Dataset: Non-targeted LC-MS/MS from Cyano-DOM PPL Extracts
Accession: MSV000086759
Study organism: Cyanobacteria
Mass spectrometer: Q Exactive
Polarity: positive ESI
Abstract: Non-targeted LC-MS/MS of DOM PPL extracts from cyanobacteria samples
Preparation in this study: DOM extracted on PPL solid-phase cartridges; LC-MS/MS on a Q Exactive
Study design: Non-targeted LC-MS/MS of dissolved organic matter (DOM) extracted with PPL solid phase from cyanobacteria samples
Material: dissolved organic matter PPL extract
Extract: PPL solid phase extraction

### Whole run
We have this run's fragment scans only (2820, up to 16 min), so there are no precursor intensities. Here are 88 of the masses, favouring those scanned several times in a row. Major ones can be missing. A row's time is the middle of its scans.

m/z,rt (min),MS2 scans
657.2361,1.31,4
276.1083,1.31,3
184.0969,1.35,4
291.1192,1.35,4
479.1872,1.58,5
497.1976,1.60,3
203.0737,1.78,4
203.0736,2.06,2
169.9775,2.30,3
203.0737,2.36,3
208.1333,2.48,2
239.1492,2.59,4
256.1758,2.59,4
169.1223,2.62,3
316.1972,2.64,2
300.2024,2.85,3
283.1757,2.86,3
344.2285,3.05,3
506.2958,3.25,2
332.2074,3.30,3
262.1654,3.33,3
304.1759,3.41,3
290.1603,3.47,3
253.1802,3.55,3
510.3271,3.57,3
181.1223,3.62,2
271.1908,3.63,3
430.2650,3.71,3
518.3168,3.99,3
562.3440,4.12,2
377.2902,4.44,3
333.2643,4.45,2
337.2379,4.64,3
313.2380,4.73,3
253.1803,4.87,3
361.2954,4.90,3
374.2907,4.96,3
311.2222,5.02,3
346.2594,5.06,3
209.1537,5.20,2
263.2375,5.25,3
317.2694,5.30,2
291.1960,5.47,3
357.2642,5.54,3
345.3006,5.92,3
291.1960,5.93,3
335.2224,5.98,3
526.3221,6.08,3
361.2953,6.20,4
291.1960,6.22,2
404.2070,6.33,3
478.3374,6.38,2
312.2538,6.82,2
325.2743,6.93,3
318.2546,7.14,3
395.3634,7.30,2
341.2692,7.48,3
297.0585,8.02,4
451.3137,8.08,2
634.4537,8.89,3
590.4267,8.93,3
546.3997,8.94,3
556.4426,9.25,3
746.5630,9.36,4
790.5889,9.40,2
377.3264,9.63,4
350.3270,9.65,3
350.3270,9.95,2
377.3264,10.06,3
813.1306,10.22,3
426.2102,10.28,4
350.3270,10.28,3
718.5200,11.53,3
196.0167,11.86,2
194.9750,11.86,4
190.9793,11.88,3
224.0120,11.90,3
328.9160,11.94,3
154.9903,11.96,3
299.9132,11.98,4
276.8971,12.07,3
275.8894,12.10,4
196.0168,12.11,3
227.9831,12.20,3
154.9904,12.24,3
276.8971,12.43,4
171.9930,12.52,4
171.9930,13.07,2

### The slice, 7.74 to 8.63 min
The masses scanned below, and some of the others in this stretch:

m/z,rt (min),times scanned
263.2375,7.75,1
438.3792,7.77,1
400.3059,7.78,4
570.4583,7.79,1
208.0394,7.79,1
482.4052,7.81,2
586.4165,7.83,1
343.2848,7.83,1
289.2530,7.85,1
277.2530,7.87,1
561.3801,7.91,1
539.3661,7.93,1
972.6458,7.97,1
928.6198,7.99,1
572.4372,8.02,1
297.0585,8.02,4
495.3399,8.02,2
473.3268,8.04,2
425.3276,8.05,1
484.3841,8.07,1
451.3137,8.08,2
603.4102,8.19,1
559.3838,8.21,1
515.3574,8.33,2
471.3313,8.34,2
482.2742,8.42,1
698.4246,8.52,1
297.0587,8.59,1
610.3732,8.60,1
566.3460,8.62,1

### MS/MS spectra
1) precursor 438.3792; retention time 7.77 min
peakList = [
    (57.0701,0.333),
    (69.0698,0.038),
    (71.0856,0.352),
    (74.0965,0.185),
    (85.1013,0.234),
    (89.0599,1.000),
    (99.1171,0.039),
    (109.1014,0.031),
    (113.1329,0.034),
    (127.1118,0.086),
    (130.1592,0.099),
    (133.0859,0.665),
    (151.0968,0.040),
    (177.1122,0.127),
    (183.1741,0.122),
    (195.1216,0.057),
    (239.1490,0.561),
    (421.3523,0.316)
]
C23H52NO6+; most likely C23H48O6 as [M+NH4]+. No structure assigned. Estimated probability 0.99. Class: Organooxygen compounds.
Peaks:
57.0701 C4H9+
71.0856 C5H11+
85.1013 C6H13+
127.1118 C8H15O+
151.0968 C6H15O4+
183.1741 C12H23O+
239.1490 C10H23O6+ (C13H29N lost)
421.3523 C23H49O6+ (NH3 lost)

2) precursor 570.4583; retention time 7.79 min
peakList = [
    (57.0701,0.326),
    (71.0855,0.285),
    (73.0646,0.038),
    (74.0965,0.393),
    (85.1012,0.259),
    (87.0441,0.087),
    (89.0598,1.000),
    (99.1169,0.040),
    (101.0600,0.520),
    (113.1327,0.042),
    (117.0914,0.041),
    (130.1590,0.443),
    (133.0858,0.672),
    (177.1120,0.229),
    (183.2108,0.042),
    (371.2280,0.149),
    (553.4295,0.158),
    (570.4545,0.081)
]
Ion formula C29H64NO9+; adduct and structure open. Estimated probability 1.00.
Peaks:
57.0701 C4H9+
71.0855 C5H11+
85.1012 C6H13+
87.0441 C4H7O2+
89.0598 C4H9O2+
99.1169 C7H15+
101.0600 C5H9O2+
113.1327 C8H17+
117.0914 C6H13O2+
133.0858 C6H13O3+
177.1120 C8H17O4+
183.2108 C13H27+
371.2280 C16H35O9+ (C13H29N lost)
553.4295 C29H61O9+ (NH3 lost)
570.4545 C29H64NO9+ (precursor)

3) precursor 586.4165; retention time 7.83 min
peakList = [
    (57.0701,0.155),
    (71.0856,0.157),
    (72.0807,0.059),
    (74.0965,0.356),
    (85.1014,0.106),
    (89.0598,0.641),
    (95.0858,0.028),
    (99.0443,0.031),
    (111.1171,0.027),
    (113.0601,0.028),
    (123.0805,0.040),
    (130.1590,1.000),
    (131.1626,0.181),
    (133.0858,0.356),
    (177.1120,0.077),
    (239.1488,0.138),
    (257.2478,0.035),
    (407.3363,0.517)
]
Ion formula probably C28H60NO11+. This spectrum alone may not be enough to confirm it. Estimated probability 0.68.
Peaks:
57.0701 C4H9+
71.0856 C5H11+
85.1014 C6H13+
89.0598 C4H9O2+
123.0805 C8H11O+
133.0858 C6H13O3+
177.1120 C8H17O4+
239.1488 C10H23O6+
407.3363 C22H47O6+ (C6H13NO5 lost)

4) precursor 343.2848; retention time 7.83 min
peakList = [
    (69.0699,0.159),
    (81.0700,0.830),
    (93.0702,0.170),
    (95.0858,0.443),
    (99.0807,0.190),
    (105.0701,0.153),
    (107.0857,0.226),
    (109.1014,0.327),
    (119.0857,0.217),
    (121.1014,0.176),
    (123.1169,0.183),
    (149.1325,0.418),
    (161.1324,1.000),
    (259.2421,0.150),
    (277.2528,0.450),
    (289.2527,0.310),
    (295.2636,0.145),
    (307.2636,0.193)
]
C20H39O4+; most likely C20H38O4 as [M+H]+. No structure assigned. Estimated probability 0.93.
Peaks:
69.0699 C5H9+
81.0700 C6H9+
93.0702 C7H9+
95.0858 C7H11+
99.0807 C6H11O+
105.0701 C8H9+
107.0857 C8H11+
109.1014 C8H13+
119.0857 C9H11+
121.1014 C9H13+
123.1169 C9H15+
149.1325 C11H17+
161.1324 C12H17+
259.2421 C19H31+
277.2528 C19H33O+
289.2527 C20H33O+ (3 H2O lost)
295.2636 C19H35O2+ (CH4O2 lost)
307.2636 C20H35O2+ (2 H2O lost)

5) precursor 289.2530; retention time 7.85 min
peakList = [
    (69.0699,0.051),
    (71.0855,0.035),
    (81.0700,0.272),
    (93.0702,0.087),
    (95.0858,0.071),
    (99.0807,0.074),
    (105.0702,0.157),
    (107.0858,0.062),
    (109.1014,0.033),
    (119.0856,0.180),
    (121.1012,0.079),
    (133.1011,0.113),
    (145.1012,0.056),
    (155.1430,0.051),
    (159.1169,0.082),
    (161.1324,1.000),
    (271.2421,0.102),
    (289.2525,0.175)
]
Ion formula C20H33O+; adduct and structure open. Estimated probability 1.00.
Peaks:
69.0699 C5H9+
81.0700 C6H9+
93.0702 C7H9+ (C13H24O lost)
95.0858 C7H11+ (C13H22O lost)
99.0807 C6H11O+ (C14H22 lost)
105.0702 C8H9+ (C12H24O lost)
107.0858 C8H11+ (C12H22O lost)
119.0856 C9H11+ (C11H22O lost)
121.1012 C9H13+ (C11H20O lost)
133.1011 C10H13+ (C10H20O lost)
145.1012 C11H13+ (C9H20O lost)
155.1430 C10H19O+ (C10H14 lost)
159.1169 C12H15+ (C8H18O lost)
161.1324 C12H17+ (C8H16O lost)
271.2421 C20H31+ (H2O lost)
289.2525 C20H33O+ (precursor)

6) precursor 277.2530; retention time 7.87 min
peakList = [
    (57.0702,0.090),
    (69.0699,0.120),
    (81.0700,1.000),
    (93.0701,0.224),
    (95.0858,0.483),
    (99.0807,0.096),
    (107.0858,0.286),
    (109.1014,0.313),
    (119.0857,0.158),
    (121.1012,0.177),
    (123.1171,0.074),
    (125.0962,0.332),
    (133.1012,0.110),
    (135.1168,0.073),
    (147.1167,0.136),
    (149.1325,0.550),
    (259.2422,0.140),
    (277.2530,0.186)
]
Ion formula C19H33O+; adduct and structure open. Estimated probability 1.00.
Peaks:
57.0702 C4H9+
69.0699 C5H9+
81.0700 C6H9+ (C13H24O lost)
93.0701 C7H9+ (C12H24O lost)
95.0858 C7H11+ (C12H22O lost)
99.0807 C6H11O+ (C13H22 lost)
107.0858 C8H11+ (C11H22O lost)
109.1014 C8H13+ (C11H20O lost)
119.0857 C9H11+ (C10H22O lost)
121.1012 C9H13+ (C10H20O lost)
123.1171 C9H15+ (C10H18O lost)
125.0962 C8H13O+ (C11H20 lost)
133.1012 C10H13+ (C9H20O lost)
135.1168 C10H15+ (C9H18O lost)
147.1167 C11H15+ (C8H18O lost)
149.1325 C11H17+ (C8H16O lost)
259.2422 C19H31+ (H2O lost)
277.2530 C19H33O+ (precursor)

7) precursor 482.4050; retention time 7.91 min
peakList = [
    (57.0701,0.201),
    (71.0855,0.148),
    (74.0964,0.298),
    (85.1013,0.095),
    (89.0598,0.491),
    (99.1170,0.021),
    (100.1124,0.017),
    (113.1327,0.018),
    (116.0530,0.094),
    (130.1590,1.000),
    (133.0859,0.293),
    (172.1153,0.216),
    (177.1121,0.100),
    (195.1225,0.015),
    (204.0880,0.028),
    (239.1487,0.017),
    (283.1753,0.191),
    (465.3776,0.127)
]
Ion formula C25H56NO7+; adduct and structure open. Estimated probability 0.97. Class: Organooxygen compounds.
Peaks:
57.0701 C4H9+
71.0855 C5H11+
85.1013 C6H13+
283.1753 C12H27O7+ (C13H29N lost)
465.3776 C25H53O7+ (NH3 lost)

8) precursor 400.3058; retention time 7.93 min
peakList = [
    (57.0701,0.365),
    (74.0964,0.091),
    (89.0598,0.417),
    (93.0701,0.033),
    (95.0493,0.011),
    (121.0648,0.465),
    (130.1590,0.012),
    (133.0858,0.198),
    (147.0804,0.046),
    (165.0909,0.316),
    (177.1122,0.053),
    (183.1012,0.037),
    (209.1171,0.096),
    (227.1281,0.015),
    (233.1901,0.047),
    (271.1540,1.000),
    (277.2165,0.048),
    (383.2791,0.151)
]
Ion formula C22H42NO5+; adduct and structure open. Estimated probability 1.00. Class: Benzene and substituted derivatives.
Peaks:
57.0701 C4H9+
121.0648 C8H9O+
147.0804 C10H11O+
165.0909 C10H13O2+
209.1171 C12H17O3+
271.1540 C14H23O5+ (C8H19N lost)
383.2791 C22H39O5+ (NH3 lost)

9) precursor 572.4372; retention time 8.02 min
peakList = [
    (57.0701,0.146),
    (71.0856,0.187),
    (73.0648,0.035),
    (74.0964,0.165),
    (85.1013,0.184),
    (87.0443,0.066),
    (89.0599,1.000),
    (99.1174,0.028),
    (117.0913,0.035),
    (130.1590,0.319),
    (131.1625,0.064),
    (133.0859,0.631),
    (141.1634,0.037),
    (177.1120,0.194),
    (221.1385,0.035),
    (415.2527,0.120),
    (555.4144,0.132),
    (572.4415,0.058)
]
Ion formula C28H62NO10+; adduct and structure open. Estimated probability 1.00. Class: Organooxygen compounds.
Peaks:
57.0701 C4H9+
71.0856 C5H11+
85.1013 C6H13+
87.0443 C4H7O2+
89.0599 C4H9O2+
133.0859 C6H13O3+
177.1120 C8H17O4+
415.2527 C18H39O10+ (C10H23N lost)
572.4415 C28H62NO10+ (precursor)

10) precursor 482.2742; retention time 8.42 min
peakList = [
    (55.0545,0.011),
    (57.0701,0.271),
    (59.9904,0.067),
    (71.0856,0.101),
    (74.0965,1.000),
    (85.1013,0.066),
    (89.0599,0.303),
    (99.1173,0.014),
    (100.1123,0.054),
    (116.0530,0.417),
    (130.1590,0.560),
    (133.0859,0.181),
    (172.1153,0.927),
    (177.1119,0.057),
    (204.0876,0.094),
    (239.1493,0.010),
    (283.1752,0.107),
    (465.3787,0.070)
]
Fragments with one fitting formula: 133.0859 C6H13O3+, 130.1590 C8H20N+, 100.1123 C6H14N+, 89.0599 C4H9O2+, 85.1013 C6H13+, 74.0965 C4H12N+, 71.0856 C5H11+, 57.0701 C4H9+. Often a marker: 133.0859 (polyethylene glycol unit), 89.0599 (polyethylene glycol unit); isomers are possible. No confident formula. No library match.

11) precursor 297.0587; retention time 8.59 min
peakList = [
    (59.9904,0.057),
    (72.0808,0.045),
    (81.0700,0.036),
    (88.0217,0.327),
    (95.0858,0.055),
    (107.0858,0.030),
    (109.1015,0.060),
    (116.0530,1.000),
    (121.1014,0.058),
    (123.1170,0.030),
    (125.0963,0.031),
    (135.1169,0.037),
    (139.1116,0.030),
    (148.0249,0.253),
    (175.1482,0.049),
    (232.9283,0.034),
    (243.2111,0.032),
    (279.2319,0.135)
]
Fragments with one fitting formula: 95.0858 C7H11+. No confident formula. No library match.

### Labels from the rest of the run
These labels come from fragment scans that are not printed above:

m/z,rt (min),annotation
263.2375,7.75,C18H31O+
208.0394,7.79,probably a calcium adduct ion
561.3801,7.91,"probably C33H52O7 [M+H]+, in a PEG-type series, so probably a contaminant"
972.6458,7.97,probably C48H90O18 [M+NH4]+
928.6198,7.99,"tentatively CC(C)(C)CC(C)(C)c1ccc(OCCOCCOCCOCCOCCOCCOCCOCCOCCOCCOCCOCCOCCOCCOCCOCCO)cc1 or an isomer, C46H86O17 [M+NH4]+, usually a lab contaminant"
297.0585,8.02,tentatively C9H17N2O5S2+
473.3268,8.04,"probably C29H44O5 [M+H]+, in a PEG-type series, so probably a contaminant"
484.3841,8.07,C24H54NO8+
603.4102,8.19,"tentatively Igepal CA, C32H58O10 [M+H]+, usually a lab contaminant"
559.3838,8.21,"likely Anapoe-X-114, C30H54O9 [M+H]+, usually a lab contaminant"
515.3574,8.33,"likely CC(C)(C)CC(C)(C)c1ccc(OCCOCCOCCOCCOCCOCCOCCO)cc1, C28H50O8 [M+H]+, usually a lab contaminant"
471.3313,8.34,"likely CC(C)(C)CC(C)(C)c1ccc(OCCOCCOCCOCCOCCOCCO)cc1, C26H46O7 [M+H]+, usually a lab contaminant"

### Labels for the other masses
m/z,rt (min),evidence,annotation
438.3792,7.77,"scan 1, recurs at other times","probably C23H48O6 [M+NH4]+ (perhaps background, or a peak's tail)"
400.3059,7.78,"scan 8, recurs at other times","C22H42NO5+ (perhaps background, or a peak's tail)"
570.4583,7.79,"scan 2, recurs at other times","C29H64NO9+ (perhaps background, or a peak's tail)"
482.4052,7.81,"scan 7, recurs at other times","C25H56NO7+ (perhaps background, or a peak's tail)"
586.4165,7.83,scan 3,tentatively C28H60NO11+
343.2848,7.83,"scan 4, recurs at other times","probably C20H38O4 [M+H]+ (perhaps background, or a peak's tail)"
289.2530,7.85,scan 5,C20H33O+
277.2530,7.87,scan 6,C19H33O+
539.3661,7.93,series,"probably a PEG-type polymer or detergent, one of a series with steps of C2H4O"
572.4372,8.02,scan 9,C28H62NO10+
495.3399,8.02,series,"probably a PEG-type polymer or detergent, one of a series with steps of C2H4O"
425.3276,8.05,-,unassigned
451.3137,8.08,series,"probably a PEG-type polymer or detergent, one of a series with steps of C2H4O"
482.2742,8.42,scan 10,unassigned
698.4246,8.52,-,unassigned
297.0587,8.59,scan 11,unassigned
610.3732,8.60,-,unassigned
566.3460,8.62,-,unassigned